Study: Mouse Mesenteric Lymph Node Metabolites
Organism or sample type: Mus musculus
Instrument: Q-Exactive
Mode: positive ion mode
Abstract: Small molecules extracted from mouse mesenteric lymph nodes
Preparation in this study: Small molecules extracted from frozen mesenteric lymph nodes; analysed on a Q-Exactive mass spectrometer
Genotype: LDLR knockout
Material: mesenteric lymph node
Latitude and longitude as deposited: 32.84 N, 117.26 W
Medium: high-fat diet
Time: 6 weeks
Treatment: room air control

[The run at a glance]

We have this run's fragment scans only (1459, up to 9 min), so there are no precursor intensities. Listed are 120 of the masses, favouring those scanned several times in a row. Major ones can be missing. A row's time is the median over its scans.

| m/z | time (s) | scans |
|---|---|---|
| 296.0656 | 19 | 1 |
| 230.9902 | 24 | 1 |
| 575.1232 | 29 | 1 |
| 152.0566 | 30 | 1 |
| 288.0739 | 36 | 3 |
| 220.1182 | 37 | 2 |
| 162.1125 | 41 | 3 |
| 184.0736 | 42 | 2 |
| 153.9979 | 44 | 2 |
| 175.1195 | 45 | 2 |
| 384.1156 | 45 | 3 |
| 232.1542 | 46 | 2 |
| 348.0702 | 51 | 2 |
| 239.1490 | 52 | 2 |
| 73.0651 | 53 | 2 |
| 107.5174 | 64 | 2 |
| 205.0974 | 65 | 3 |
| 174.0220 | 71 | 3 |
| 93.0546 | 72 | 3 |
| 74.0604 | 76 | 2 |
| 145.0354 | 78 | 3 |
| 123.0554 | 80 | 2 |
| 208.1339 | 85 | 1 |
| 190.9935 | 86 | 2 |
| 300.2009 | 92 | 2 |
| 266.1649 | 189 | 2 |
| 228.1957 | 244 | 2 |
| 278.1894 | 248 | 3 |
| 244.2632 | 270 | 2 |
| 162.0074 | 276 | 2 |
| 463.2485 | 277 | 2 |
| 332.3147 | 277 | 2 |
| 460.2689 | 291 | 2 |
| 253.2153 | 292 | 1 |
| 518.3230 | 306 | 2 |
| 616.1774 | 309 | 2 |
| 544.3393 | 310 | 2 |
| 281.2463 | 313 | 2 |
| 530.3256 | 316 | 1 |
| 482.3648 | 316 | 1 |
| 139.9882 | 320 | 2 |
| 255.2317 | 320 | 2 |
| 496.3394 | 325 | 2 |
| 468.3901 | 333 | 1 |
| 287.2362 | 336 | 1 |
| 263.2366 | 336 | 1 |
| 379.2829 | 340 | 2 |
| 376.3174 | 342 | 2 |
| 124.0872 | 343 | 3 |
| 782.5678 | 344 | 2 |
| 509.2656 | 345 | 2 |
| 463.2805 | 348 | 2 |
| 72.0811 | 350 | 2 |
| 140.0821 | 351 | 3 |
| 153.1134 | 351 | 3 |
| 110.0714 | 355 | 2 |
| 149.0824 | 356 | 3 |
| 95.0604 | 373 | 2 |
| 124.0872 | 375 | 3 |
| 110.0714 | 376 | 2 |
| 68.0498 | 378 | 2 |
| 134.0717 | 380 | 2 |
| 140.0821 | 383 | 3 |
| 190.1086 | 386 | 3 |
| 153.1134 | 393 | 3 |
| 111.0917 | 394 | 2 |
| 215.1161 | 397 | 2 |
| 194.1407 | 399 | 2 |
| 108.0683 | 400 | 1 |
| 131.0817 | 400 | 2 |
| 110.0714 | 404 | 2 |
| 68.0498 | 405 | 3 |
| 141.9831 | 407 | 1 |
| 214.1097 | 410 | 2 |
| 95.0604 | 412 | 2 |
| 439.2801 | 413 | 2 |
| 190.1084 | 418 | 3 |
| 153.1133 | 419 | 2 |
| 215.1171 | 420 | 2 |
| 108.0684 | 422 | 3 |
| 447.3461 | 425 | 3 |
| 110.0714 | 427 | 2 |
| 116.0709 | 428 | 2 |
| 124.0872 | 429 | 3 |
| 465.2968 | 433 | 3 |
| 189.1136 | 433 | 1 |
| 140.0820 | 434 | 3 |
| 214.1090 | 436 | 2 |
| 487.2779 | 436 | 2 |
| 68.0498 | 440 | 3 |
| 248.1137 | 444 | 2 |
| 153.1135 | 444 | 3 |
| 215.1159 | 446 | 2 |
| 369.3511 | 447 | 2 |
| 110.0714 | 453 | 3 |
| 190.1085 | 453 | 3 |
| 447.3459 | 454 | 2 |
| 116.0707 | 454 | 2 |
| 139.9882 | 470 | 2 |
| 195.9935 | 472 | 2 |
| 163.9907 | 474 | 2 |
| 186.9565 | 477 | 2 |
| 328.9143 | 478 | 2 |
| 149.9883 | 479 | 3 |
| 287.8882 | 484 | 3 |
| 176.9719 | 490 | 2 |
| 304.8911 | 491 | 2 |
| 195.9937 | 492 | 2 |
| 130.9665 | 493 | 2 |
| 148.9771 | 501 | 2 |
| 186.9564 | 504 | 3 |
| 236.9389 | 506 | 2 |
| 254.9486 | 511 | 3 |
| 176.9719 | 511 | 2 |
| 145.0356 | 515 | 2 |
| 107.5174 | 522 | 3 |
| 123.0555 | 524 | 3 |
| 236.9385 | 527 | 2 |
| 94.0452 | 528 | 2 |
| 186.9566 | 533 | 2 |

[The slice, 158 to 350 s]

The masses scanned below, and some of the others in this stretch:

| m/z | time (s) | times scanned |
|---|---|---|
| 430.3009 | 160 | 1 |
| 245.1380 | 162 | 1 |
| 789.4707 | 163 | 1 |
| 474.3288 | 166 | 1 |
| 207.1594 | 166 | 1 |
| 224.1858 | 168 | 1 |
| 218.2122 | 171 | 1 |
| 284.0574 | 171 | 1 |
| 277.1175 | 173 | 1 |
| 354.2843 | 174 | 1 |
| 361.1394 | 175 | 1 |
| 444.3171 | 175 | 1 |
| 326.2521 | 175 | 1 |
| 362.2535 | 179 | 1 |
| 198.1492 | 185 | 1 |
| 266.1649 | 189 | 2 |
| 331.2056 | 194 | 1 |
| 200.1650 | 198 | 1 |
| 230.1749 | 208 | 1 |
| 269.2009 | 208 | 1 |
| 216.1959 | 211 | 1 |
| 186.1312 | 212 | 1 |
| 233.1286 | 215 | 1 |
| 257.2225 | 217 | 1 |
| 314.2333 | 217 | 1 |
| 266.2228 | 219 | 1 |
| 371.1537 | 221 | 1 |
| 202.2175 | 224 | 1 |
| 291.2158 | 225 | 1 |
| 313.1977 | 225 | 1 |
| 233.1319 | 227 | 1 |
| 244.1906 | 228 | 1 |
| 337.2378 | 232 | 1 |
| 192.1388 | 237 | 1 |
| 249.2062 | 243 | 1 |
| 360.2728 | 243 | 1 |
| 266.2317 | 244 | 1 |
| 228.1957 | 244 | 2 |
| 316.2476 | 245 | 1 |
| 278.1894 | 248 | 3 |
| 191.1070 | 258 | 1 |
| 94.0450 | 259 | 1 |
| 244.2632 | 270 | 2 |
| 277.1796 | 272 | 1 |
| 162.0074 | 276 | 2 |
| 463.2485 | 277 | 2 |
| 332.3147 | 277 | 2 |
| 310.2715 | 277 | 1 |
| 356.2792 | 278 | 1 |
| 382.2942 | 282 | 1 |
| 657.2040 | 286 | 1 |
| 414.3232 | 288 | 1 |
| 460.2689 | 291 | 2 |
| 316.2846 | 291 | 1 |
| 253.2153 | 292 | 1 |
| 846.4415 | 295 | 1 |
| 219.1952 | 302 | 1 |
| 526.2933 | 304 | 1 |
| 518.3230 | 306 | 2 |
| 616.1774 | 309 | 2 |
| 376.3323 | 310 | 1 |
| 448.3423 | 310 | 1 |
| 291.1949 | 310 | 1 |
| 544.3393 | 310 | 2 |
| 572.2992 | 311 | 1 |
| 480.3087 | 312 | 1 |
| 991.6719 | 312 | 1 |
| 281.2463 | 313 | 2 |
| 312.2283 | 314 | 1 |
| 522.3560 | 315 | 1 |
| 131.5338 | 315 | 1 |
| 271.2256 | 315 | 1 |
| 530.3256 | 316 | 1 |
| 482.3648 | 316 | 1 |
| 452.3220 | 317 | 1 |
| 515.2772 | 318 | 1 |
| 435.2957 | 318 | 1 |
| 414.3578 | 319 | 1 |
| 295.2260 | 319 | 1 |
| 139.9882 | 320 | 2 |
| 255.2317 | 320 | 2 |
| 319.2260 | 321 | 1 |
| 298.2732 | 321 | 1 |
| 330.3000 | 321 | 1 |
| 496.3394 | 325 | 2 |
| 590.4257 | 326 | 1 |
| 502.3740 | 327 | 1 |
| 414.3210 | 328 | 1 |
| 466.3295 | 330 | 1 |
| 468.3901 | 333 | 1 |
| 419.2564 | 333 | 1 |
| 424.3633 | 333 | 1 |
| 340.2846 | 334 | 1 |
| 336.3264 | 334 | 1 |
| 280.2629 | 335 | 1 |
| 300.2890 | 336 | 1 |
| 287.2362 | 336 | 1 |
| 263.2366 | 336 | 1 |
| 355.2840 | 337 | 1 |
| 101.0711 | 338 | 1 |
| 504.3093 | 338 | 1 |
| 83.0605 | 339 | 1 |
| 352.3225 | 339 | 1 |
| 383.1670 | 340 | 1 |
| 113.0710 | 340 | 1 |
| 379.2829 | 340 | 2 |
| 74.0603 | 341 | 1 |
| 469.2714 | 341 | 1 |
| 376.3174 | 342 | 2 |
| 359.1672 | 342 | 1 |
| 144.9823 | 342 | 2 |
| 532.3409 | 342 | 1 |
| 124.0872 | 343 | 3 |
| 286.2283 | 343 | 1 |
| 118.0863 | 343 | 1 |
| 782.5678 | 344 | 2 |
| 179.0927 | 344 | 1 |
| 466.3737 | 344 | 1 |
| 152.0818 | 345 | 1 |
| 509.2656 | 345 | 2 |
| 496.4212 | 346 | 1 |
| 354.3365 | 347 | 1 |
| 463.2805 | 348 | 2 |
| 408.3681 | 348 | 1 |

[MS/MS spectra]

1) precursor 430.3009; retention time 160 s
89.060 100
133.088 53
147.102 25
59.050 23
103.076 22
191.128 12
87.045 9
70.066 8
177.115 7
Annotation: The ion is C19H44NO9+. Likely class: Organooxygen compounds.
Assigned peaks: m/z 191.128 C9H19O4+; m/z 147.102 C7H15O3+; m/z 103.076 C5H11O2+; m/z 89.060 C4H9O2+; m/z 87.045 C4H7O2+; m/z 59.050 C3H7O+

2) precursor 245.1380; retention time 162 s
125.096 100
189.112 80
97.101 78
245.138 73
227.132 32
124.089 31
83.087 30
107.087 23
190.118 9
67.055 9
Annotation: The ion is C12H21O5+.
Assigned peaks: m/z 245.138 precursor; m/z 189.112 C9H17O4+ loss of C3H4O; m/z 125.096 C8H13O+; m/z 107.087 C8H11+; m/z 97.101 C7H13+; m/z 83.087 C6H11+; m/z 67.055 C5H7+

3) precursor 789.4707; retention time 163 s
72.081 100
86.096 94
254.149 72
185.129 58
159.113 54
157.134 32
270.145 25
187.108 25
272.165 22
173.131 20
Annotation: [M+H]+ of C35H64N8O12; a weak lead is CC(C)CC(N)C(=O)NC(C)C(=O)NC(CO)C(=O)NC(C(=O)NC(CO)C(=O)NC(C(=O)NC(C(=O)NC(CC(C)C)C(=O)O)C(C)C)C(C)O)C(C)C or something close to it.
Assigned peaks: m/z 272.165 C17H22NO2+; m/z 254.149 C12H20N3O3+; m/z 187.108 C8H15N2O3+; m/z 185.129 C9H17N2O2+; m/z 159.113 C7H15N2O2+; m/z 157.134 C8H17N2O+; m/z 86.096 C5H12N+; m/z 72.081 C4H10N+

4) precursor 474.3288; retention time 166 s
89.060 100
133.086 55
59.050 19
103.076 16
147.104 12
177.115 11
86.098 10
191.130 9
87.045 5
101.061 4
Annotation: Likely formula C21H44O10 ([M+NH4]+, ion C21H48NO10+). Likely class: Organooxygen compounds.
Assigned peaks: m/z 177.115 C11H15NO+•; m/z 133.086 C6H13O3+; m/z 103.076 C5H11O2+; m/z 101.061 C5H9O2+; m/z 89.060 C4H9O2+; m/z 87.045 C4H7O2+; m/z 59.050 C3H7O+
Ranked candidates for C21H44O10 [M+NH4]+: CCOCCOCCOCCOCCOCCOCCOCCOCCOCCOC: 0.12; not listed: 0.88

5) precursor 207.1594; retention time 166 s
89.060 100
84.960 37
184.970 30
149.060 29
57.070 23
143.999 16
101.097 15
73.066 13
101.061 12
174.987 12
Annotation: Likely Triethylene glycol monobutyl ether, CCCCOCCOCCOCCO (C10H22O4, [M+H]+). Likely class: Organooxygen compounds.
Assigned peaks: m/z 101.061 C5H9O2+; m/z 89.060 C4H9O2+ (piece *CCOCCO); m/z 73.066 C4H9O+ (piece *OCCCC); m/z 57.070 C4H9+ (piece *CCCC)
Ranked candidates for C10H22O4 [M+H]+: Triethylene glycol monobutyl ether, CCCCOCCOCCOCCO: 0.85; not listed: 0.15

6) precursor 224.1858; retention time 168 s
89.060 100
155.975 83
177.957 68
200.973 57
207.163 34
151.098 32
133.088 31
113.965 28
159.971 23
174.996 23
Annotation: Elutes with scan 5, and together they fit one molecule, C10H22O4, as [M+H]+ there and [M+NH4]+ here. Best structure, with high confidence: Triethylene glycol monobutyl ether, CCCCOCCOCCOCCO (C10H22O4, [M+NH4]+). Much of the strong signal is not assigned to this ion.

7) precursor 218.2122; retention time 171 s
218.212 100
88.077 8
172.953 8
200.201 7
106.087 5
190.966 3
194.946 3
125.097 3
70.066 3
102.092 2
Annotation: The ion is C12H28NO2+.
Assigned peaks: m/z 218.212 precursor; m/z 200.201 C12H26NO+ loss of H2O

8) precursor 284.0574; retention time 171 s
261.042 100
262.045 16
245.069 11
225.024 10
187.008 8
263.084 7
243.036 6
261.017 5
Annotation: Ion formula probably C10H15NNaO5S+. This scan alone may not settle the call. Much of the strong signal is not assigned to this ion.

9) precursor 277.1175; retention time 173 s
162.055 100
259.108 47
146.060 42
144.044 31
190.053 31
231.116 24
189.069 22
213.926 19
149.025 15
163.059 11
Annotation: Likely formula C14H16N2O4 ([M+H]+, ion C14H17N2O4+).
Assigned peaks: m/z 259.108 C14H15N2O3+ loss of H2O; m/z 162.055 C9H8NO2+; m/z 146.060 C9H8NO+; m/z 144.044 C9H6NO+

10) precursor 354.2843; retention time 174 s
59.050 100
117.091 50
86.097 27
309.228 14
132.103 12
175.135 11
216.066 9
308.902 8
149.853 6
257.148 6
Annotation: The ion is C17H40NO6+. Likely class: Organooxygen compounds.
Assigned peaks: m/z 309.228 C15H33O6+ loss of C2H7N; m/z 175.135 C12H17N+•; m/z 117.091 C6H13O2+; m/z 59.050 C3H7O+

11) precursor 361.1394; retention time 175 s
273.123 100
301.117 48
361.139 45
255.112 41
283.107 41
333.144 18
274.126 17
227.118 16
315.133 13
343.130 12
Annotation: Likely formula C18H20N2O6 ([M+H]+, ion C18H21N2O6+).
Assigned peaks: m/z 361.139 precursor; m/z 343.130 C18H19N2O5+ loss of H2O; m/z 333.144 C17H21N2O5+ loss of CO; m/z 315.133 C17H19N2O4+ loss of CH2O2; m/z 301.117 C16H17N2O4+ loss of C2H4O2; m/z 283.107 C16H15N2O3+ loss of C2H6O3; m/z 273.123 C15H17N2O3+ loss of C3H4O3; m/z 255.112 C15H15N2O2+; m/z 227.118 C14H15N2O+
Ranked candidates for C18H20N2O6 [M+H]+: CC1=C(CCC(=O)O)C(=Cc2[nH]c(C=O)c(C)c2CCC(=O)O)NC1=O (in silico): 0.09; Cc1c(-c2[nH]c(C=O)c(CCC(=O)O)c2C)[nH]c(C=O)c1CCC(=O)O (in silico): 0.03; Cc1c(C=O)[nH]c(-c2[nH]c(C=O)c(C)c2CCC(=O)O)c1CCC(=O)O (in silico): 0.03; not listed: 0.85

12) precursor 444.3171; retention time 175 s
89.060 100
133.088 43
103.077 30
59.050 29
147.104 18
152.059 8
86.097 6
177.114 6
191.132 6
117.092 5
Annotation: The ion is C20H46NO9+. Likely class: Organooxygen compounds.
Assigned peaks: m/z 117.092 C6H13O2+; m/z 103.077 C5H11O2+; m/z 89.060 C4H9O2+; m/z 59.050 C3H7O+

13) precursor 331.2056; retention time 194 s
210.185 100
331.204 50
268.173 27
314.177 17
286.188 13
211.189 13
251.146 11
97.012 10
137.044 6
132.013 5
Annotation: The ion is C16H31N2O3S+. Likely class: Carboxylic acids and derivatives.
Assigned peaks: m/z 331.204 precursor; m/z 314.177 C16H28NO3S+ loss of NH3; m/z 268.173 C15H26NOS+ loss of CH5NO2; m/z 251.146 C15H23OS+; m/z 210.185 C13H24NO+; m/z 97.012 C5H5S+

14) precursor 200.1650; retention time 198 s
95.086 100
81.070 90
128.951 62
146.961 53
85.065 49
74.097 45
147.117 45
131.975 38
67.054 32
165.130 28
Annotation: The ion is C11H22NO2+.
Assigned peaks: m/z 147.117 C11H15+ loss of 2 H2O + NH3; m/z 95.086 C7H11+; m/z 85.065 C5H9O+; m/z 81.070 C6H9+; m/z 74.097 C4H12N+; m/z 67.054 C5H7+
Ranked candidates for C11H21NO2 [M+H]+: 10-oxoundecanamide, CC(=O)CCCCCCCCC(N)=O: 0.15; 11-oxoundecanamide, NC(=O)CCCCCCCCCC=O: 0.08; not listed: 0.77

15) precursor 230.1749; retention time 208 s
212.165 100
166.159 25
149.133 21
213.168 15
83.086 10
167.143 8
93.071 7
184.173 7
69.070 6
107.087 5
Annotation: Likely formula C12H23NO3 ([M+H]+, ion C12H24NO3+). Likely class: Fatty Acyls.
Assigned peaks: m/z 212.165 C12H22NO2+ loss of H2O; m/z 167.143 C11H19O+ loss of CH5NO2; m/z 166.159 C11H20N+ loss of CH2O2 + H2O; m/z 149.133 C11H17+; m/z 107.087 C8H11+; m/z 93.071 C7H9+; m/z 83.086 C6H11+; m/z 69.070 C5H9+
Ranked candidates for C12H23NO3 [M+H]+: 12-amino-12-oxododecanoic acid, NC(=O)CCCCCCCCCCC(=O)O (in silico): 0.21; not listed: 0.79

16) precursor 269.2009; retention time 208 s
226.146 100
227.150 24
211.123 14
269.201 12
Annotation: Likely formula C18H24N2 ([M+H]+, ion C18H25N2+).
Assigned peaks: m/z 269.201 precursor; m/z 226.146 C15H18N2+•; m/z 211.123 C14H15N2+ loss of C4H10
Ranked candidates for C18H24N2 [M+H]+: 4-N-phenyl-1-N,4-N-di(propan-2-yl)benzene-1,4-diamine, CC(C)Nc1ccc(N(c2ccccc2)C(C)C)cc1: 0.22; N-propan-2-yl-4-[4-(propan-2-ylamino)phenyl]aniline, CC(C)Nc1ccc(-c2ccc(NC(C)C)cc2)cc1: 0.03; not listed: 0.75

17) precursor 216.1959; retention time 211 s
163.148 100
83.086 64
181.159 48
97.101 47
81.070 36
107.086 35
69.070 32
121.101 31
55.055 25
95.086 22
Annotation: The ion is C12H26NO2+. Likely class: Fatty Acyls.
Assigned peaks: m/z 181.159 C12H21O+ loss of H2O + NH3; m/z 163.148 C12H19+ loss of 2 H2O + NH3; m/z 121.101 C9H13+; m/z 107.086 C8H11+; m/z 97.101 C7H13+; m/z 95.086 C7H11+; m/z 83.086 C6H11+; m/z 81.070 C6H9+; m/z 69.070 C5H9+; m/z 55.055 C4H7+

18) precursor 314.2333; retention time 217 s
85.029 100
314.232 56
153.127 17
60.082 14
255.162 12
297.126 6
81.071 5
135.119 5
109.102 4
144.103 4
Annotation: The ion is C17H32NO4+. Likely class: Fatty Acyls.
Assigned peaks: m/z 314.232 precursor; m/z 153.127 C10H17O+; m/z 109.102 C8H13+; m/z 85.029 C4H5O2+; m/z 81.071 C6H9+; m/z 60.082 C3H10N+

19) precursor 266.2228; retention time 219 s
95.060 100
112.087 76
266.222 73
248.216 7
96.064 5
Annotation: Likely formula C15H27N3O ([M+H]+, ion C15H28N3O+). Likely class: Fatty Acyls.
Assigned peaks: m/z 266.222 precursor; m/z 112.087 C5H10N3+; m/z 95.060 C5H7N2+

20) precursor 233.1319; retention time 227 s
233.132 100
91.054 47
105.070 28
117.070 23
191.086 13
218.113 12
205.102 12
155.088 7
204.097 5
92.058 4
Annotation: The ion is C18H17+.
Assigned peaks: m/z 233.132 precursor; m/z 205.102 C16H13+ loss of C2H4; m/z 191.086 C15H11+ loss of C3H6; m/z 117.070 C9H9+; m/z 105.070 C8H9+; m/z 91.054 C7H7+
Ranked candidates: C=CC=C1c2ccccc2CCc2ccccc21 as [M+H]+: 0.11; OCCC=C1c2ccccc2CCc2ccccc21 as [M+H-H2O]+: 0.03; not listed: 0.86

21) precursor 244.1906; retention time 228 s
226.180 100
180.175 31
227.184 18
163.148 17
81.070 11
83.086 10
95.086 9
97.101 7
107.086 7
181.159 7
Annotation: Likely formula C13H25NO3 ([M+H]+, ion C13H26NO3+). Likely class: Fatty Acyls.
Assigned peaks: m/z 226.180 C13H24NO2+ loss of H2O; m/z 181.159 C12H21O+ loss of CH5NO2; m/z 180.175 C12H22N+ loss of CH2O2 + H2O; m/z 163.148 C12H19+; m/z 107.086 C8H11+; m/z 97.101 C7H13+; m/z 95.086 C7H11+; m/z 83.086 C6H11+; m/z 81.070 C6H9+
Ranked candidates for C13H25NO3 [M+H]+: 13-amino-13-oxotridecanoic acid, NC(=O)CCCCCCCCCCCC(=O)O (in silico): 0.21; not listed: 0.79

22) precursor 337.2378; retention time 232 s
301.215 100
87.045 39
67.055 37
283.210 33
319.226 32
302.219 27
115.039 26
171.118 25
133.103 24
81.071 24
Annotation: The ion is C20H33O4+.
Assigned peaks: m/z 319.226 C20H31O3+ loss of H2O; m/z 301.215 C20H29O2+ loss of 2 H2O; m/z 171.118 C13H15+; m/z 115.039 C5H7O3+; m/z 87.045 C4H7O2+; m/z 81.071 C6H9+; m/z 67.055 C5H7+

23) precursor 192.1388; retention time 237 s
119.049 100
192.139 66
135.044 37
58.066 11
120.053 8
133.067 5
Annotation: Best structure, with high confidence: DEET, CCN(CC)C(=O)c1cccc(C)c1 (C12H17NO, [M+H]+). Likely class: Benzene and substituted derivatives.
Assigned peaks: m/z 192.139 precursor; m/z 119.049 C8H7O+ (piece *C(=O)c1cccc(C)c1); m/z 58.066 C3H8N+
Ranked candidates for C12H17NO [M+H]+: DEET, CCN(CC)C(=O)c1cccc(C)c1: 0.91; N,N-diethyl-4-methylbenzamide, CCN(CC)C(=O)c1ccc(C)cc1: 0.03; not listed: 0.06

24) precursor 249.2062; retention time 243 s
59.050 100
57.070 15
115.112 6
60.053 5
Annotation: Likely formula C13H28O4 ([M+H]+, ion C13H29O4+). Likely class: Organooxygen compounds.
Assigned peaks: m/z 115.112 C7H15O+; m/z 59.050 C3H7O+; m/z 57.070 C4H9+
Ranked candidates for C13H28O4 [M+H]+: Tri(propylene glycol) butyl ether, CCCCOCC(C)OCC(C)OCC(C)O: 0.11; 2-[2-(2-butoxypropoxy)propoxy]propan-1-ol, CCCCOC(C)COC(C)COC(C)CO: 0.04; 3-[3-(3-butoxypropoxy)propoxy]propan-1-ol, CCCCOCCCOCCCOCCCO: 0.03; not listed: 0.82

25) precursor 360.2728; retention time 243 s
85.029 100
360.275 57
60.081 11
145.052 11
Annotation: CAR 12:0;O, C19H37NO5, [M+H]+; acylcarnitine by its class-specific fragments. The places of the oxygens and of any double bond are not determined.
Assigned peaks: m/z 360.275 precursor; m/z 85.029 C4H5O2+; m/z 60.081 C3H10N+

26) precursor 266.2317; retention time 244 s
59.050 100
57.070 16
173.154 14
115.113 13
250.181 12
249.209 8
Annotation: Appears at about the same time as scan 24, and together they fit one molecule, C13H28O4, as [M+H]+ there and [M+NH4]+ here. [M+NH4]+ of C13H28O4; a weak lead is Tri(propylene glycol) butyl ether, CCCCOCC(C)OCC(C)OCC(C)O or something close to it. Likely class: Organooxygen compounds.
Assigned peaks: m/z 173.154 C10H21O2+; m/z 59.050 C3H7O+; m/z 57.070 C4H9+
Ranked candidates for C13H28O4 [M+NH4]+: Tri(propylene glycol) butyl ether, CCCCOCC(C)OCC(C)OCC(C)O: 0.37; 3-[3-(3-butoxypropoxy)propoxy]propan-1-ol, CCCCOCCCOCCCOCCCO: 0.14; not listed: 0.49

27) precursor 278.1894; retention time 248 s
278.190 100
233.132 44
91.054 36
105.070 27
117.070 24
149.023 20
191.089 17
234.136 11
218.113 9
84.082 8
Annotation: The ion is C20H24N+. Likely class: Dibenzocycloheptenes.
Assigned peaks: m/z 278.190 precursor; m/z 233.132 C18H17+ loss of C2H7N; m/z 117.070 C9H9+; m/z 105.070 C8H9+; m/z 91.054 C7H7+; m/z 84.082 C5H10N+

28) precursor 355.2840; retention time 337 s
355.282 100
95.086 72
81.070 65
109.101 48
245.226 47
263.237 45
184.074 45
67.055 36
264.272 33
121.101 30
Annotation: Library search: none. Formula: undetermined. Small ions: 121.101 C9H13+, 109.101 C8H13+, 95.086 C7H11+, 81.070 C6H9+, 67.055 C5H7+.

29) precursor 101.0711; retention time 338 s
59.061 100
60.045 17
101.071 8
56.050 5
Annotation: Likely formula C4H8N2O ([M+H]+, ion C4H9N2O+).
Assigned peaks: m/z 101.071 precursor; m/z 60.045 C2H6NO+ loss of C2H3N; m/z 59.061 C2H7N2+ loss of C2H2O; m/z 56.050 C3H6N+ loss of CH3NO

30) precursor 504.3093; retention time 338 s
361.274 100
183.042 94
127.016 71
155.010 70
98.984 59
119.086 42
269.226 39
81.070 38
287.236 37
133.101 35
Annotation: Likely formula C25H43O7P ([M+NH4]+, ion C25H47NO7P+).
Assigned peaks: m/z 361.274 C23H37O3+; m/z 287.236 C20H31O+; m/z 269.226 C20H29+; m/z 183.042 C5H12O5P+; m/z 155.010 C3H8O5P+; m/z 133.101 C10H13+; m/z 127.016 C2H8O4P+; m/z 119.086 C9H11+; m/z 98.984 H4O4P+; m/z 81.070 C6H9+
Ranked candidates for C25H43O7P [M+NH4]+: CCCCCC=CCC=CCC=CCC=CCCCC(=O)OCC(O)COP(=O)(O)OCC (in silico): 0.17; CCCCCC=CCC=CCC=CCC=CCCCC(=O)OC(CO)COP(=O)(O)OCC (in silico): 0.04; not listed: 0.79

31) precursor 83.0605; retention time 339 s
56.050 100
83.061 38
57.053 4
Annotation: Likely formula C4H6N2 ([M+H]+, ion C4H7N2+).
Assigned peaks: m/z 83.061 precursor; m/z 56.050 C3H6N+ loss of HCN
Ranked candidates for C4H6N2 [M+H]+: Fomepizole, Cc1cn[nH]c1: 0.39; 4-methylimidazole, Cc1cnc[nH]1: 0.09; not listed: 0.52

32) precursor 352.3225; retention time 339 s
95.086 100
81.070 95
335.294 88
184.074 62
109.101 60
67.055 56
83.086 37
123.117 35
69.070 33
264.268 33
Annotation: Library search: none. Candidate ion formulas, none certain: C22H42NO2+, score 0.72. The first would be C22H41NO2 as [M+H]+. Under C22H42NO2+: assigned product ions: 335.294 C22H39O2+, 264.268 C18H34N+, 123.117 C9H15+, 109.101 C8H13+, 95.086 C7H11+, 83.086 C6H11+, 81.070 C6H9+, 69.070 C5H9+, 67.055 C5H7+.

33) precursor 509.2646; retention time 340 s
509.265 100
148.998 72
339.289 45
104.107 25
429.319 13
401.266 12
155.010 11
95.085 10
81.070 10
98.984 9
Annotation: Likely formula C25H43O7P ([M+Na]+, ion C25H43NaO7P+).
Assigned peaks: m/z 509.265 precursor; m/z 148.998 C2H7NaO4P+; m/z 95.085 C7H11+; m/z 81.070 C6H9+
Ranked candidates for C25H43O7P [M+Na]+: CCCCCC=CCC=CCC=CCC=CCCCC(=O)OCC(O)COP(=O)(O)OCC (in silico): 0.16; not listed: 0.84

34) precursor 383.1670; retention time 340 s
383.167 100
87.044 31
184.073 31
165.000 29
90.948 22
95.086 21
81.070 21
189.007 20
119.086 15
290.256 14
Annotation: Probably not a sample metabolite as such: iron adduct ion, FeC14H35N2O4S+. This scan alone may not settle the call.

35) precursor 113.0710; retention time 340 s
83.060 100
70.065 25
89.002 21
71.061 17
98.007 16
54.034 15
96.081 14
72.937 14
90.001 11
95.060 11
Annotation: Likely formula C5H8N2O ([M+H]+, ion C5H9N2O+).
Assigned peaks: m/z 95.060 C5H7N2+ loss of H2O; m/z 83.060 C4H7N2+ loss of CH2O; m/z 71.061 C3H7N2+ loss of C2H2O; m/z 70.065 C4H8N+ loss of HNCO; m/z 54.034 C3H4N+ loss of C2H5NO

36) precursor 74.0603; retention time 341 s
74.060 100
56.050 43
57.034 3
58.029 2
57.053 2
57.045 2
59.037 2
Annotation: Likely formula C3H7NO ([M+H]+, ion C3H8NO+).
Assigned peaks: m/z 74.060 precursor; m/z 58.029 C2H4NO+ loss of CH4; m/z 57.034 C3H5O+ loss of NH3; m/z 56.050 C3H6N+ loss of H2O
Ranked candidates for C3H7NO [M+H]+: Aminoacetone, CC(=O)CN: 0.42; Acetone oxime, CC(C)=NO: 0.06; N-Methylacetamide, CNC(C)=O: 0.03; 3-Aminopropanal, NCCC=O: 0.03; not listed: 0.46

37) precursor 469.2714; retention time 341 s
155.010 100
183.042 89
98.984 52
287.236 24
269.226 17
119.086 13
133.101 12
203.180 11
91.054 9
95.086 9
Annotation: Appears at about the same time as scan 30, and together they fit one molecule, C25H43O7P, as [M+NH4]+ there and [M+H-H2O]+ here. The ion is then C25H42O6P+.
Assigned peaks: m/z 287.236 C20H31O+; m/z 269.226 C20H29+; m/z 203.180 C15H23+; m/z 183.042 C5H12O5P+; m/z 155.010 C3H8O5P+; m/z 133.101 C10H13+; m/z 119.086 C9H11+; m/z 98.984 H4O4P+; m/z 95.086 C7H11+; m/z 91.054 C7H7+

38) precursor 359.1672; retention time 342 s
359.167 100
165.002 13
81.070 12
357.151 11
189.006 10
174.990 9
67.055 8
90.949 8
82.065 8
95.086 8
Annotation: Probably not a sample metabolite as such: iron adduct ion, FeC18H29N3O+.

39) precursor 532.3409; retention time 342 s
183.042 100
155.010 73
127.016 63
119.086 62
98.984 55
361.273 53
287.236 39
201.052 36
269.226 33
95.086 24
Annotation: Ion formula probably C27H51NO7P+.
Assigned peaks: m/z 361.273 C23H37O3+; m/z 287.236 C20H31O+; m/z 269.226 C20H29+; m/z 201.052 C5H14O6P+; m/z 183.042 C5H12O5P+; m/z 155.010 C3H8O5P+; m/z 127.016 C2H8O4P+; m/z 119.086 C9H11+; m/z 98.984 H4O4P+; m/z 95.086 C7H11+
Ranked candidates for C27H47O7P [M+NH4]+: CCCCCC=CCC=CCC=CCC=CCCCC(=O)OCC(O)COP(=O)(OCC)OCC (in silico): 0.15; not listed: 0.85

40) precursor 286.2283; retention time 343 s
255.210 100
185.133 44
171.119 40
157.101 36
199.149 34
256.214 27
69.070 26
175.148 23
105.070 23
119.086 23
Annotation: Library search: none. Formula: undetermined. Small ions: 157.101 C12H13+, 119.086 C9H11+, 105.070 C8H9+, 69.070 C5H9+.

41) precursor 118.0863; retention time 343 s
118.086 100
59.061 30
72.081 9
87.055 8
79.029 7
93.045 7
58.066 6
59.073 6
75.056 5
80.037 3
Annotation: The ion is C5H12NO2+.

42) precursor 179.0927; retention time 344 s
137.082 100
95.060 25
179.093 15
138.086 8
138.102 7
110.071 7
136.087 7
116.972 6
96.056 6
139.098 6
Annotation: Likely formula C8H10N4O ([M+H]+, ion C8H11N4O+).
Assigned peaks: m/z 179.093 precursor; m/z 137.082 C6H9N4+ loss of C2H2O; m/z 136.087 C7H10N3+ loss of HNCO; m/z 110.071 C5H8N3+ loss of C3H3NO; m/z 96.056 C4H6N3+ loss of C4H5NO; m/z 95.060 C5H7N2+ loss of C3H4N2O

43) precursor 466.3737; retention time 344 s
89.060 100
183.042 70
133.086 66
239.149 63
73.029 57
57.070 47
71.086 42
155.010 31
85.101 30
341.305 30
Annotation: Likely formula C24H48O7 ([M+NH4]+, ion C24H52NO7+).
Assigned peaks: m/z 341.305 C21H41O3+; m/z 239.149 C10H23O6+; m/z 85.101 C6H13+; m/z 73.029 C3H5O2+; m/z 71.086 C5H11+; m/z 57.070 C4H9+

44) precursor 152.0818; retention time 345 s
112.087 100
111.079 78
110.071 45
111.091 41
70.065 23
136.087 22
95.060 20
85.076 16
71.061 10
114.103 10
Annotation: Likely formula C7H9N3O ([M+H]+, ion C7H10N3O+).
Assigned peaks: m/z 110.071 C5H8N3+ loss of C2H2O; m/z 95.060 C5H7N2+ loss of C2H3NO; m/z 85.076 C4H9N2+ loss of C3HNO; m/z 71.061 C3H7N2+ loss of C4H3NO; m/z 70.065 C4H8N+ loss of C3H2N2O

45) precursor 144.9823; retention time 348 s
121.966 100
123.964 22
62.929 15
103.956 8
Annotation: Reads as inorganic or metal-containing ion.

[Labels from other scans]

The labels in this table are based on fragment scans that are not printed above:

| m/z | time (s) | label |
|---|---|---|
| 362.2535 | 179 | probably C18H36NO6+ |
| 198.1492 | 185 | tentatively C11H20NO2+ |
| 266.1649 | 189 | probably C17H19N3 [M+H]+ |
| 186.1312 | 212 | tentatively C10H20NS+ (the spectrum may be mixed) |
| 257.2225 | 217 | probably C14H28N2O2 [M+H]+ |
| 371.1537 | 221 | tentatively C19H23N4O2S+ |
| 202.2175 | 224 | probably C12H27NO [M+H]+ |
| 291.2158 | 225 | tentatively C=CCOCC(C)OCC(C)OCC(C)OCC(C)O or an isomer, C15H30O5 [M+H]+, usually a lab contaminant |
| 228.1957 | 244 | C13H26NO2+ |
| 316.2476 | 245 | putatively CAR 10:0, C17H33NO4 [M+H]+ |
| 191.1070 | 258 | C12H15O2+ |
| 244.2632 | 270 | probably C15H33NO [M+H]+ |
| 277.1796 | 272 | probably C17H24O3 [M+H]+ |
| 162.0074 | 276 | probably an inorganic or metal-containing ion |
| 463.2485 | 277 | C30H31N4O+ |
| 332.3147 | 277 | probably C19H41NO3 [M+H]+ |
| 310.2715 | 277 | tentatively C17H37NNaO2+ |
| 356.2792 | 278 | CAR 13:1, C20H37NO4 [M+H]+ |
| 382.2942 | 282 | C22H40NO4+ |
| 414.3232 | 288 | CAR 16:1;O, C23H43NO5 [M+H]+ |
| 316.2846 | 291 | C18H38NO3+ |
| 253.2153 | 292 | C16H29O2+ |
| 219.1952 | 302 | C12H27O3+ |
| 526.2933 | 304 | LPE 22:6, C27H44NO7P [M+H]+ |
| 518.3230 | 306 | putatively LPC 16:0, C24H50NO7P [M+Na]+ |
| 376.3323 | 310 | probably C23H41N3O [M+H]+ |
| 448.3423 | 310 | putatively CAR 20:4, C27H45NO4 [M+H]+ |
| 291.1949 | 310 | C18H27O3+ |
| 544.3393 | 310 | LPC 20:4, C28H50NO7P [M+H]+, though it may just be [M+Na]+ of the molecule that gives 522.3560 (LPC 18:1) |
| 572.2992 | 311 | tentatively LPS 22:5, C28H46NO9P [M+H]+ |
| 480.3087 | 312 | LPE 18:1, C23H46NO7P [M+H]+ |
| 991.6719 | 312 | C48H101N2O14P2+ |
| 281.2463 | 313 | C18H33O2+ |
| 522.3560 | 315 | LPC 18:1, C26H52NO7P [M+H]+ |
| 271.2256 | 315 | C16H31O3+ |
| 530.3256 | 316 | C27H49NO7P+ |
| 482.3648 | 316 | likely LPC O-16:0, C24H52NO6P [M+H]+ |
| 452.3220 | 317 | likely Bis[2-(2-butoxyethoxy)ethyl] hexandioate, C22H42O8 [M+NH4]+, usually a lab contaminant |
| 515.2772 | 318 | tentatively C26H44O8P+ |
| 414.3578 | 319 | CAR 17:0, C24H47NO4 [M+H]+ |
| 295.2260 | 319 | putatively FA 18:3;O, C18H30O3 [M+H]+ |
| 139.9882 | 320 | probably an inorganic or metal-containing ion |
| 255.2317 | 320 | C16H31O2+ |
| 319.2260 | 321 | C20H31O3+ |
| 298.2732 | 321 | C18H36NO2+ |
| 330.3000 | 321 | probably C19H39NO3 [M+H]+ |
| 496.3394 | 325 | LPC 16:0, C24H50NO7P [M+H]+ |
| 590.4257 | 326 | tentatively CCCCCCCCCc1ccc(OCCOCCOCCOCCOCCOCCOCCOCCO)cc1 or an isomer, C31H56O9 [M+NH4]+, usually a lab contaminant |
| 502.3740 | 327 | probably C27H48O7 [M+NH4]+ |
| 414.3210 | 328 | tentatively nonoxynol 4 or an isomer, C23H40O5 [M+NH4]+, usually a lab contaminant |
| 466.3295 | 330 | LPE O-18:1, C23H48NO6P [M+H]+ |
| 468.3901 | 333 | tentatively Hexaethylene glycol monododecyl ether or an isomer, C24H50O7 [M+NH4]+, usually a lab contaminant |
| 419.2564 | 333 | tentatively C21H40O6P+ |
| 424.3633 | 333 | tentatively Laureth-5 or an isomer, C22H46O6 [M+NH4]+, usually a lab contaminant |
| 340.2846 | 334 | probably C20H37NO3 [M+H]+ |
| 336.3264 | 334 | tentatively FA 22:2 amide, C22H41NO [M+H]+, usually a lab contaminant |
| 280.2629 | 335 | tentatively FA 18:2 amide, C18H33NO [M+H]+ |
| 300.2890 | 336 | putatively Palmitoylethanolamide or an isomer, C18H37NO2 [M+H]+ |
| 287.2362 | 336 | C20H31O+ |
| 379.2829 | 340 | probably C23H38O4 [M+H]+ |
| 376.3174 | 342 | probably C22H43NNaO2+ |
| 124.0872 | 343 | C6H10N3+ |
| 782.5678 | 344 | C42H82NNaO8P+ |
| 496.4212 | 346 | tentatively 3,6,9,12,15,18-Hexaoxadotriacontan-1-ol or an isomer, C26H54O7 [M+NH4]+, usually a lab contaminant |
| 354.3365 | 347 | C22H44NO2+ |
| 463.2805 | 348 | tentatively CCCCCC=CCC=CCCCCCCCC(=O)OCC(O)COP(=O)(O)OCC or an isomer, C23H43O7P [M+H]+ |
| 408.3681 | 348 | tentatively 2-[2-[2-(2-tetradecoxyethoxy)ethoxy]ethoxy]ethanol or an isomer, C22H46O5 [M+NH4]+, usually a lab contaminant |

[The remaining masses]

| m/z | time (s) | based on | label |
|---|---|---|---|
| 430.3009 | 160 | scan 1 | C19H44NO9+ |
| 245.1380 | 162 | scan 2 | C12H21O5+ |
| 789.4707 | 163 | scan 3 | tentatively CC(C)CC(N)C(=O)NC(C)C(=O)NC(CO)C(=O)NC(C(=O)NC(CO)C(=O)NC(C(=O)NC(C(=O)NC(CC(C)C)C(=O)O)C(C)C)C(C)O)C(C)C or an isomer, C35H64N8O12 [M+H]+ |
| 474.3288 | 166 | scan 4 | probably C21H44O10 [M+NH4]+ |
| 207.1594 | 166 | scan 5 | likely Triethylene glycol monobutyl ether, C10H22O4 [M+H]+, usually a lab contaminant |
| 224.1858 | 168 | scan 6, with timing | probably [M+NH4]+ of the molecule that gives 207.1594 (likely Triethylene glycol monobutyl ether), usually a lab contaminant |
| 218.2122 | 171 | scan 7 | C12H28NO2+ |
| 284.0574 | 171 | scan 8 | tentatively C10H15NNaO5S+ (the spectrum may be mixed) |
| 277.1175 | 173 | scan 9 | probably C14H16N2O4 [M+H]+ |
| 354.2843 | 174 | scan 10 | C17H40NO6+ |
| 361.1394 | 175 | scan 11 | probably C18H20N2O6 [M+H]+ |
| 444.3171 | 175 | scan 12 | C20H46NO9+ |
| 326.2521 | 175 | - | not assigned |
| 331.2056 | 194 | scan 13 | C16H31N2O3S+ |
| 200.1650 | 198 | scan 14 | C11H22NO2+ |
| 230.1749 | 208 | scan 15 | probably C12H23NO3 [M+H]+ |
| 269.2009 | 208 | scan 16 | probably C18H24N2 [M+H]+ |
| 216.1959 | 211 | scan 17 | C12H26NO2+ |
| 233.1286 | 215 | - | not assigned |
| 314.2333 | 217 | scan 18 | C17H32NO4+ |
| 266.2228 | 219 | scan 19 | probably C15H27N3O [M+H]+ |
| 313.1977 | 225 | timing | probably [M+Na]+ of the molecule that gives 291.2158 (tentatively C=CCOCC(C)OCC(C)OCC(C)OCC(C)O or an isomer), usually a lab contaminant |
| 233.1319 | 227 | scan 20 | C18H17+ |
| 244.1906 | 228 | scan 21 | probably C13H25NO3 [M+H]+ |
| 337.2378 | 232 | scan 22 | C20H33O4+ |
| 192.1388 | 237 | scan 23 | DEET, C12H17NO [M+H]+ |
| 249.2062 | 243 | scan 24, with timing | probably [M+H]+ of the molecule that gives 266.2317 (tentatively Tri(propylene glycol) butyl ether or an isomer), usually a lab contaminant |
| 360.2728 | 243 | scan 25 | CAR 12:0;O, C19H37NO5 [M+H]+ |
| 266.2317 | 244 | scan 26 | tentatively Tri(propylene glycol) butyl ether or an isomer, C13H28O4 [M+NH4]+, usually a lab contaminant |
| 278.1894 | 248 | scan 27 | C20H24N+ |
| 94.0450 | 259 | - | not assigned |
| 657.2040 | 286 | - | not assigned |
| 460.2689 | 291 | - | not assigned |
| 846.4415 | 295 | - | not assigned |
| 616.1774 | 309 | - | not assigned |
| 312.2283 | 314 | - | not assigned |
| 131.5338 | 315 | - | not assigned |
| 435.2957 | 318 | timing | probably [M+H]+ of the molecule that gives 452.3220 (likely Bis[2-(2-butoxyethoxy)ethyl] hexandioate), usually a lab contaminant |
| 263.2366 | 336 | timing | probably [M+H-NH3]+ of the molecule that gives 280.2629 (tentatively FA 18:2 amide) |
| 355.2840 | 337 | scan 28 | not assigned |
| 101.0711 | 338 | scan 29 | probably C4H8N2O [M+H]+ |
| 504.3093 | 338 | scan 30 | probably C25H43O7P [M+NH4]+ |
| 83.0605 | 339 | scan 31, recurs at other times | probably C4H6N2 [M+H]+ (perhaps background, or a peak's tail) |
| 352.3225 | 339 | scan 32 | not assigned |
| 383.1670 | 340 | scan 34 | probably an iron adduct ion |
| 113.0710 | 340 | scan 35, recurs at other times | probably C5H8N2O [M+H]+ (perhaps background, or a peak's tail) |
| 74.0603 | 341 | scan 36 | probably C3H7NO [M+H]+ |
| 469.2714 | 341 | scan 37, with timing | probably [M+H-H2O]+ of the molecule that gives 504.3093 (C25H43O7P) |
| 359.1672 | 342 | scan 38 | probably an iron adduct ion |
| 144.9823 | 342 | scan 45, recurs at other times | probably an inorganic or metal-containing ion (perhaps background, or a peak's tail) |
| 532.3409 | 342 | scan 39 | tentatively C27H51NO7P+ |
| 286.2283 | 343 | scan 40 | not assigned |
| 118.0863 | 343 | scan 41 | probably C5H12NO2+ |
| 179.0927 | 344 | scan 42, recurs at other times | probably C8H10N4O [M+H]+ (perhaps background, or a peak's tail) |
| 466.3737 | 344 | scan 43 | probably C24H48O7 [M+NH4]+ |
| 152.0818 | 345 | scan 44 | probably C7H9N3O [M+H]+ |
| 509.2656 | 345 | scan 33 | probably C25H43O7P [M+Na]+ |

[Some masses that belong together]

- At 166 s, 2 masses probably come from one molecule, likely Triethylene glycol monobutyl ether (C10H22O4), usually a lab contaminant: 207.1594 [M+H]+ and 224.1858 [M+NH4]+.
- At 225 s, 2 masses probably come from one molecule, tentatively C=CCOCC(C)OCC(C)OCC(C)OCC(C)O or an isomer (C15H30O5), usually a lab contaminant: 291.2158 [M+H]+ and 313.1977 [M+Na]+.
- At 244 s, 2 masses probably come from one molecule, tentatively Tri(propylene glycol) butyl ether or an isomer (C13H28O4), usually a lab contaminant: 266.2317 [M+NH4]+ and 249.2062 [M+H]+.
- At 317 s, 2 masses probably come from one molecule, likely Bis[2-(2-butoxyethoxy)ethyl] hexandioate (C22H42O8), usually a lab contaminant: 452.3220 [M+NH4]+ and 435.2957 [M+H]+.
- At 335 s, 2 masses probably come from one molecule, tentatively FA 18:2 amide (C18H33NO): 280.2629 [M+H]+ and 263.2366 [M+H-NH3]+.
- At 338 s, 2 masses probably come from one molecule, C25H43O7P: 504.3093 [M+NH4]+ and 469.2714 [M+H-H2O]+.